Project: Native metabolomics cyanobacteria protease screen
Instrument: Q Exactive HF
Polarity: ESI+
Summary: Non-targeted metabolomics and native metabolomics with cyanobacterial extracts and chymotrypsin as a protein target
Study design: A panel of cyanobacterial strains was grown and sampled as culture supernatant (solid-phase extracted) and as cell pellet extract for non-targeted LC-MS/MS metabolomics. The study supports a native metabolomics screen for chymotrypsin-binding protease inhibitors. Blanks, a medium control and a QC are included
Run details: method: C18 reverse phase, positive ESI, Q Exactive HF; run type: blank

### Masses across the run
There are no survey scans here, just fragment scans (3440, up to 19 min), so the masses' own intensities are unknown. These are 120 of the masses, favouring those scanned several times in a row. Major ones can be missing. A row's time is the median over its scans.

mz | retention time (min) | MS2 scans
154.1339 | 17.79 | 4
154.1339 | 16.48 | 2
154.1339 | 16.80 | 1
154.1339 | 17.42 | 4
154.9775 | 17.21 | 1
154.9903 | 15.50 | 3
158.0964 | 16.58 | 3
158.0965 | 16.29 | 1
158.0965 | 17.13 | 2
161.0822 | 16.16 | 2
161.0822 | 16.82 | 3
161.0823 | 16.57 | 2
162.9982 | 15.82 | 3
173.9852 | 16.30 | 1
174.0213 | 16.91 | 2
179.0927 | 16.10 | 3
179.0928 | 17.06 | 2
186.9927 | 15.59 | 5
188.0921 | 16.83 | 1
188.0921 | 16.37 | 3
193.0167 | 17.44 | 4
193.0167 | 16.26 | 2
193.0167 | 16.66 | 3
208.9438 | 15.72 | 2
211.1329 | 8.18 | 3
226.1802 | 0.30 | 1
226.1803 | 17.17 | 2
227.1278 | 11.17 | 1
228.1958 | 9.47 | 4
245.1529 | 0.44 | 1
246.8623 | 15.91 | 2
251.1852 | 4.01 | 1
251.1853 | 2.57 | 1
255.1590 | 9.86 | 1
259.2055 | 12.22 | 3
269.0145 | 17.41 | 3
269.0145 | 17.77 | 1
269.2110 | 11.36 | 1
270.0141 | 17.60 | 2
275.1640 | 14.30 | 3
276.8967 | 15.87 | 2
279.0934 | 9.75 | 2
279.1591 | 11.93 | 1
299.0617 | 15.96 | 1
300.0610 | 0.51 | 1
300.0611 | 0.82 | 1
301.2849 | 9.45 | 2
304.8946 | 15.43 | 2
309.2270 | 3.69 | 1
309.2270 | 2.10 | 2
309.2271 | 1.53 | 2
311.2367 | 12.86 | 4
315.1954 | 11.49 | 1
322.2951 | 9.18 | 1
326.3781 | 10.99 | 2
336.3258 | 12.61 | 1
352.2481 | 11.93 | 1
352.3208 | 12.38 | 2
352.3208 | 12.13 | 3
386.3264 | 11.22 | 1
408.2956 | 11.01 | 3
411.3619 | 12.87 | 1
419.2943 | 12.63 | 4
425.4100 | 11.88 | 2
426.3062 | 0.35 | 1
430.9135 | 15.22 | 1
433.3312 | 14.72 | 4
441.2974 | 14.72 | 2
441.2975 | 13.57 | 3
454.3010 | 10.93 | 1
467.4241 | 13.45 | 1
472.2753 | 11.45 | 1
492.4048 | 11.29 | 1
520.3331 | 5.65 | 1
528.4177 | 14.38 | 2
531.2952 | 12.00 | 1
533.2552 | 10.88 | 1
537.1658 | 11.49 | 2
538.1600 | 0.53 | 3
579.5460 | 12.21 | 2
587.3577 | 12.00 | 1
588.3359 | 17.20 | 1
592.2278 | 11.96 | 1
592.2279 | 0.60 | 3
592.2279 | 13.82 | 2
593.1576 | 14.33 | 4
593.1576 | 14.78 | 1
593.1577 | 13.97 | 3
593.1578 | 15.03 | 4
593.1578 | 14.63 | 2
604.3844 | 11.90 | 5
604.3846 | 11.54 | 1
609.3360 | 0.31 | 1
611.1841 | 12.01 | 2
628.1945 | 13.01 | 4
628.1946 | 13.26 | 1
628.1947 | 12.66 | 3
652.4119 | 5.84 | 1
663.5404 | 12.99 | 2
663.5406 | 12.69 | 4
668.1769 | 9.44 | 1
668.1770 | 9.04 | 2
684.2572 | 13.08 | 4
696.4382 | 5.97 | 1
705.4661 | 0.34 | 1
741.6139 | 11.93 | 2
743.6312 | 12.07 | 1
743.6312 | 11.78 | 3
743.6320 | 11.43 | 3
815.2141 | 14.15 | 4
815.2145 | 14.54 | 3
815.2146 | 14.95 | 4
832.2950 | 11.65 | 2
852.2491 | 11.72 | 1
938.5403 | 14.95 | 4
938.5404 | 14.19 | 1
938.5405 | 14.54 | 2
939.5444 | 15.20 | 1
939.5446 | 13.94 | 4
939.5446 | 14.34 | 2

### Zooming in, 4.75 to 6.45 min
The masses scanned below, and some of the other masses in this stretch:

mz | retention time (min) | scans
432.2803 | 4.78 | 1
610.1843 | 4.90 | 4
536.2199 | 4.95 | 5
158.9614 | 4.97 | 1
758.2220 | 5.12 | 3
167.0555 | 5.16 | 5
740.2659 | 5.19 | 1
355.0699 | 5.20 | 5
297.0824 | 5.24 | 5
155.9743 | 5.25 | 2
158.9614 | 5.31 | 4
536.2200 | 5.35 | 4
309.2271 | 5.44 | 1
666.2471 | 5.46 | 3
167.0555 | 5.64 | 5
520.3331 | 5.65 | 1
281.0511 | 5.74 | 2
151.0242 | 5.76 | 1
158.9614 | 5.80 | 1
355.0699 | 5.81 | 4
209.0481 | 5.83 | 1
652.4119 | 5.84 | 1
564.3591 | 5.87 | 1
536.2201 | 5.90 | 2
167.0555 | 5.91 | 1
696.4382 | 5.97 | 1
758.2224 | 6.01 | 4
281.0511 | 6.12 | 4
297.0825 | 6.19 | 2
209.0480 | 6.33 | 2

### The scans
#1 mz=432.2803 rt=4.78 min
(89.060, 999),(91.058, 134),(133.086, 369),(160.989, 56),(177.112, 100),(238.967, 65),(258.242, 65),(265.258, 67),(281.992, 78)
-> [M+NH4]+ of C18H38O10, probably Nonaethylene glycol, OCCOCCOCCOCCOCCOCCOCCOCCOCCO. Confidence 0.84.
Candidates for C18H38O10 [M+NH4]+, with the chance of each: Nonaethylene glycol, OCCOCCOCCOCCOCCOCCOCCOCCOCCO, p=84% | not listed, p=16%
Annotated peaks: 89.060: C4H9O2+ | 133.086: C6H13O3+ | 177.112: C8H17O4+

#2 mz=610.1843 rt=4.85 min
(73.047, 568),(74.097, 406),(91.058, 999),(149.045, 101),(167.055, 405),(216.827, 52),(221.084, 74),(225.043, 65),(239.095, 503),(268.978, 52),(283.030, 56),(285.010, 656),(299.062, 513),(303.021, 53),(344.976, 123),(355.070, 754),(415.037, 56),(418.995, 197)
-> Likely siloxane background ion. Confidence 0.95.

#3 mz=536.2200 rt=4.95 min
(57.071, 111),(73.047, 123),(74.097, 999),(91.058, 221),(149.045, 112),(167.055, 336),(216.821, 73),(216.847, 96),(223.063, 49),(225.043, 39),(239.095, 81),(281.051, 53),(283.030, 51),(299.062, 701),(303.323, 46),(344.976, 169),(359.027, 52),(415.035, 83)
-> Likely siloxane background ion. Confidence 0.95.

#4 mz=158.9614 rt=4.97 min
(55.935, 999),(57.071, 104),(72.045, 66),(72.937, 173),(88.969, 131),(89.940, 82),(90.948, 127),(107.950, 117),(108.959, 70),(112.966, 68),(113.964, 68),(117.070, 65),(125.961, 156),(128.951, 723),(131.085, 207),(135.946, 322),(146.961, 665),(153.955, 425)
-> Likely salt cluster ion. Confidence 0.80.

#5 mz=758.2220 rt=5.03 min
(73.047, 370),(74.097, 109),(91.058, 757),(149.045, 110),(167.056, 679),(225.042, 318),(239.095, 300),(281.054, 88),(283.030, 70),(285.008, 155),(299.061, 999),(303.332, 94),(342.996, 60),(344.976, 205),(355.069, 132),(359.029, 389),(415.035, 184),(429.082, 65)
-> Likely siloxane background ion. Confidence 0.95.

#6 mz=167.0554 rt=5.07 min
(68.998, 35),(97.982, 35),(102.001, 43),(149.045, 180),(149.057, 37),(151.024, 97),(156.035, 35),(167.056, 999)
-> Ion C5H11O6+, likely [M+H]+ of C5H10O6; structure open. Confidence 0.74.
Candidates for C5H10O6 [M+H]+, with the chance of each: Xylonic acid, O=C(O)C(O)C(O)C(O)CO, p=33% | not listed, p=67%
Annotated peaks: 149.045: C5H9O5+ (H2O lost) | 151.024: C4H7O6+ (CH4 lost) | 167.056: precursor

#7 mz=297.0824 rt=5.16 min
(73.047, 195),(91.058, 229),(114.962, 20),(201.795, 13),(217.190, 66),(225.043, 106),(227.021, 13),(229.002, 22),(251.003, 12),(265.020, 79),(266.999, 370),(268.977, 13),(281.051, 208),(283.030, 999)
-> Reads as iron adduct ion (FeC10H25O4S+). Confidence 0.68.

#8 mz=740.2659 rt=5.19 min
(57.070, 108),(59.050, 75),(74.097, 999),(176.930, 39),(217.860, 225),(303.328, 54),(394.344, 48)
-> Low-mass fragments fit 74.097 C4H12N+, 59.050 C3H7O+, 57.070 C4H9+. No confident formula. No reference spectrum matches.

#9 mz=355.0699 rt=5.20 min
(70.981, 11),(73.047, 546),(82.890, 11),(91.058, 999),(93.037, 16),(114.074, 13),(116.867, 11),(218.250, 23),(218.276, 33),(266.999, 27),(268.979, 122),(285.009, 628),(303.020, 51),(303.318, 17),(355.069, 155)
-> Likely siloxane background ion. Confidence 0.95.

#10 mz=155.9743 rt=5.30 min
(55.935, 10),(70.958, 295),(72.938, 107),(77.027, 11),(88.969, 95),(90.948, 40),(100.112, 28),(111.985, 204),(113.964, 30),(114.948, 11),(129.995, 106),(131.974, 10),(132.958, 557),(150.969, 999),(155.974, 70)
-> Likely inorganic or metal-containing ion. Confidence 0.80.

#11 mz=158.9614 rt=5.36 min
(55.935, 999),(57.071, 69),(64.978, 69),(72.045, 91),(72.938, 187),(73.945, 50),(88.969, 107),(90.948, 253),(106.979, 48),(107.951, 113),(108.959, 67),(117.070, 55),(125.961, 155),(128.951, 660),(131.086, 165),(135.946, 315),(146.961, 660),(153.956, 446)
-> Likely salt cluster ion. Confidence 0.80.

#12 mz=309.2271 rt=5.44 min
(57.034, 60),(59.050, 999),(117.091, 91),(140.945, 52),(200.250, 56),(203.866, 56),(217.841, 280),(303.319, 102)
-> Tentative composition C15H33O6+. The call may need more than this one scan. Confidence 0.55.
Annotated peaks: 57.034: C3H5O+ | 59.050: C3H7O+ | 117.091: C6H13O2+ (C9H20O4 lost)

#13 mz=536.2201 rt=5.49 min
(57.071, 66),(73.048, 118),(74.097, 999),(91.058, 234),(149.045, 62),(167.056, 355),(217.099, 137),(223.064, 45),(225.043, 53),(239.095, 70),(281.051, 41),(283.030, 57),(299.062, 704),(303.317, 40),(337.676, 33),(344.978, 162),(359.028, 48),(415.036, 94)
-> Likely siloxane background ion. Confidence 0.95.

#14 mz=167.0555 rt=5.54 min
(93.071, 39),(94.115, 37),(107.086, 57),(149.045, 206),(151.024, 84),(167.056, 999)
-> Ion C5H11O6+, likely [M+H]+ of C5H10O6; structure open. Confidence 0.78.
Candidates for C5H10O6 [M+H]+, with the chance of each: Xylonic acid, O=C(O)C(O)C(O)C(O)CO, p=34% | not listed, p=66%
Annotated peaks: 149.045: C5H9O5+ (H2O lost) | 151.024: C4H7O6+ (CH4 lost) | 167.056: precursor

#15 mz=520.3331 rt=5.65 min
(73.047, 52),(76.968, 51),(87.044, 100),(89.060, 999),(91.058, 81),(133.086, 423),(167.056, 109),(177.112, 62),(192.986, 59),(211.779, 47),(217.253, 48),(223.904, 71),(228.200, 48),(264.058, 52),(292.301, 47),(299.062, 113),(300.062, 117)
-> [M+NH4]+ of C22H46O12; best candidate, uncertain: undecaethylene glycol, OCCOCCOCCOCCOCCOCCOCCOCCOCCOCCOCCO. Confidence 0.54.
Candidates for C22H46O12 [M+NH4]+, with the chance of each: undecaethylene glycol, OCCOCCOCCOCCOCCOCCOCCOCCOCCOCCOCCO, p=54% | not listed, p=46%
Annotated peaks: 87.044: C4H7O2+ | 89.060: C4H9O2+ | 133.086: C6H13O3+ | 167.056: C5H11O6+ | 292.301: C20H38N+

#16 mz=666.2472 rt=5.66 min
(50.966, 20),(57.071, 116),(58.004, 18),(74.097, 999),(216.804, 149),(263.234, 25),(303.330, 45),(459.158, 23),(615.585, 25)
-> Low-mass fragments fit 74.097 C4H12N+, 57.071 C4H9+. No confident formula. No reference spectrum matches.

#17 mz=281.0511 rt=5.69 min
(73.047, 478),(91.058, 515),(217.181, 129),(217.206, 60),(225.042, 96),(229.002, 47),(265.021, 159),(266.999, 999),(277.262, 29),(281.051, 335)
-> Likely siloxane background ion. Confidence 0.95.

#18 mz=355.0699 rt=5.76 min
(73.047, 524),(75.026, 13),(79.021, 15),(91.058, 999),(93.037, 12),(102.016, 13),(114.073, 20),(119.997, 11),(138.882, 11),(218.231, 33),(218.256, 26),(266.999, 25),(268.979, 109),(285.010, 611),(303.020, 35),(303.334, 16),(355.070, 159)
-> Likely siloxane background ion. Confidence 0.95.

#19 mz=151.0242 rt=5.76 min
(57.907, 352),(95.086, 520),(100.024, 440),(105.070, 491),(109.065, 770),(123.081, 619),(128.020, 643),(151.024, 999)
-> Tentative composition C4H7O6+. May be an in-source fragment. Some main peaks are unassigned, so the spectrum may be mixed.

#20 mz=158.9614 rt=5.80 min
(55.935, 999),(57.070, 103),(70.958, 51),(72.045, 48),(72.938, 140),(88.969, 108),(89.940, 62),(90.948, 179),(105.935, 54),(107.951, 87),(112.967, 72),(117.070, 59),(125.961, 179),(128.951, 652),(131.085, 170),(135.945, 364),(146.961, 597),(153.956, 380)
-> Likely salt cluster ion. Confidence 0.80.

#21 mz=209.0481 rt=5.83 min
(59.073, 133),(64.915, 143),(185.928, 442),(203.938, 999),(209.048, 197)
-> Likely inorganic or metal-containing ion. A better scan would help confirm this. Confidence 0.78.

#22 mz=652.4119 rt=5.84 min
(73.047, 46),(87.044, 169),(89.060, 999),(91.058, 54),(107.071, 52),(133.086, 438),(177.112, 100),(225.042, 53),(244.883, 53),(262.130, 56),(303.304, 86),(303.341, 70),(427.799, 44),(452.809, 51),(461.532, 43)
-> [M+NH4]+ of C28H58O15, probably HO-PEG14-OH, OCCOCCOCCOCCOCCOCCOCCOCCOCCOCCOCCOCCOCCOCCO. Confidence 0.84. Likely class: Organooxygen compounds.
Candidates for C28H58O15 [M+NH4]+, with the chance of each: HO-PEG14-OH, OCCOCCOCCOCCOCCOCCOCCOCCOCCOCCOCCOCCOCCOCCO, p=84% | not listed, p=16%
Annotated peaks: 87.044: C4H7O2+ | 89.060: C4H9O2+ | 107.071: C4H11O3+ | 133.086: C6H13O3+ | 177.112: C8H17O4+ | 262.130: C11H20NO6+ | 303.304: C22H39+

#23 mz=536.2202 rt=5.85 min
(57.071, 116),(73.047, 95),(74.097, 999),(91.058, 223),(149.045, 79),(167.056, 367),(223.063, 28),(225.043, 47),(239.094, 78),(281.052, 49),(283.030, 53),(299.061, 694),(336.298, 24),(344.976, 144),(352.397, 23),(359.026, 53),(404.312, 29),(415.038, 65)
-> Likely siloxane background ion. Confidence 0.95.

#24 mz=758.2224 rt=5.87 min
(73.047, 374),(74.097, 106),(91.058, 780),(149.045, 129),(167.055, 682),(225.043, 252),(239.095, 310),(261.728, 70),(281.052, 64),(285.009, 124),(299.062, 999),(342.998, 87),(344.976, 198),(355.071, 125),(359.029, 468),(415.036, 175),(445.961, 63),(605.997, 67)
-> Likely siloxane background ion. Confidence 0.95.

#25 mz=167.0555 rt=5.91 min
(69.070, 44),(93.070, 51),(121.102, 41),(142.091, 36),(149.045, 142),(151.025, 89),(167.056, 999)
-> Ion C5H11O6+, likely [M+H]+ of C5H10O6; structure open. Confidence 0.74.
Candidates for C5H10O6 [M+H]+, with the chance of each: Xylonic acid, O=C(O)C(O)C(O)C(O)CO, p=33% | not listed, p=67%
Annotated peaks: 149.045: C5H9O5+ (H2O lost) | 151.025: C4H7O6+ (CH4 lost) | 167.056: precursor

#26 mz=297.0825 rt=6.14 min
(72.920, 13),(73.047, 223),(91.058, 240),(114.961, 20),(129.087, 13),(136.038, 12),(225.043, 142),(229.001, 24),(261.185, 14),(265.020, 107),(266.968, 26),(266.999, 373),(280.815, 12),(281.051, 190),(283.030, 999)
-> Reads as iron adduct ion (FeC10H25O4S+). Confidence 0.68.

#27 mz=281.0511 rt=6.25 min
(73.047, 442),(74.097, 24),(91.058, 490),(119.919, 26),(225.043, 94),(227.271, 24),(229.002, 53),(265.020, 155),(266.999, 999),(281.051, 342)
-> Likely siloxane background ion. Confidence 0.95.

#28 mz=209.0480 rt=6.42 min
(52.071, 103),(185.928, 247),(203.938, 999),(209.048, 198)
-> Likely inorganic or metal-containing ion. A better scan would help confirm this. Confidence 0.78.

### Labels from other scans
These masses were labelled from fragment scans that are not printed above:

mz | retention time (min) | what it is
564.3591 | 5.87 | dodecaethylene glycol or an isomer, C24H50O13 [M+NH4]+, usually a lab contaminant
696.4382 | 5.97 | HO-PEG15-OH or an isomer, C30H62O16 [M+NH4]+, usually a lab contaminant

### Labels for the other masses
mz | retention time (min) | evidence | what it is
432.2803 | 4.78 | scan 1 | likely Nonaethylene glycol, C18H38O10 [M+NH4]+, usually a lab contaminant
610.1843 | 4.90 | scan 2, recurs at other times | probably a siloxane background ion (perhaps background, or a peak's tail)
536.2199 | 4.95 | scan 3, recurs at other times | probably a siloxane background ion (perhaps background, or a peak's tail)
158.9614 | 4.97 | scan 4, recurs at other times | probably a salt cluster ion (perhaps background, or a peak's tail)
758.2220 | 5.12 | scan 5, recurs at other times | probably a siloxane background ion (perhaps background, or a peak's tail)
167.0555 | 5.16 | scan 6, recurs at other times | probably C5H10O6 [M+H]+ (perhaps background, or a peak's tail)
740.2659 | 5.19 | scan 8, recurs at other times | unknown (perhaps background, or a peak's tail)
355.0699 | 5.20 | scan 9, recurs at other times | probably a siloxane background ion (perhaps background, or a peak's tail)
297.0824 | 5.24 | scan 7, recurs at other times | probably an iron adduct ion (perhaps background, or a peak's tail)
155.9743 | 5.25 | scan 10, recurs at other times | probably an inorganic or metal-containing ion (perhaps background, or a peak's tail)
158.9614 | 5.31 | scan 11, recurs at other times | probably a salt cluster ion (perhaps background, or a peak's tail)
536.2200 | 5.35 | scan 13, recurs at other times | probably a siloxane background ion (perhaps background, or a peak's tail)
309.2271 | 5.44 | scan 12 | tentatively C15H33O6+
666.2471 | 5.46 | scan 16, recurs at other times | unknown (perhaps background, or a peak's tail)
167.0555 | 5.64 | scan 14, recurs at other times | probably C5H10O6 [M+H]+ (perhaps background, or a peak's tail)
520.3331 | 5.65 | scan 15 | tentatively undecaethylene glycol, C22H46O12 [M+NH4]+, usually a lab contaminant
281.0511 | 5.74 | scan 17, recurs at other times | probably a siloxane background ion (perhaps background, or a peak's tail)
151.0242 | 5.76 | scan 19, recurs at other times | tentatively C4H7O6+ (the spectrum may be mixed) (perhaps background, or a peak's tail)
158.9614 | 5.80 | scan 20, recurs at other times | probably a salt cluster ion (perhaps background, or a peak's tail)
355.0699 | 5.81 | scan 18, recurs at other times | probably a siloxane background ion (perhaps background, or a peak's tail)
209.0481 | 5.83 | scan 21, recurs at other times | probably an inorganic or metal-containing ion (perhaps background, or a peak's tail)
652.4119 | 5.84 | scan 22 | likely HO-PEG14-OH, C28H58O15 [M+NH4]+, usually a lab contaminant
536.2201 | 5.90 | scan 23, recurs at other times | probably a siloxane background ion (perhaps background, or a peak's tail)
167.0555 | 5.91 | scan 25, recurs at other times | probably C5H10O6 [M+H]+ (perhaps background, or a peak's tail)
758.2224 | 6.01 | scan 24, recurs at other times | probably a siloxane background ion (perhaps background, or a peak's tail)
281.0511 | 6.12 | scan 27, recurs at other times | probably a siloxane background ion (perhaps background, or a peak's tail)
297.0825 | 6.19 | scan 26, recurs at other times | probably an iron adduct ion (perhaps background, or a peak's tail)
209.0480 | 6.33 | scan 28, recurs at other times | probably an inorganic or metal-containing ion (perhaps background, or a peak's tail)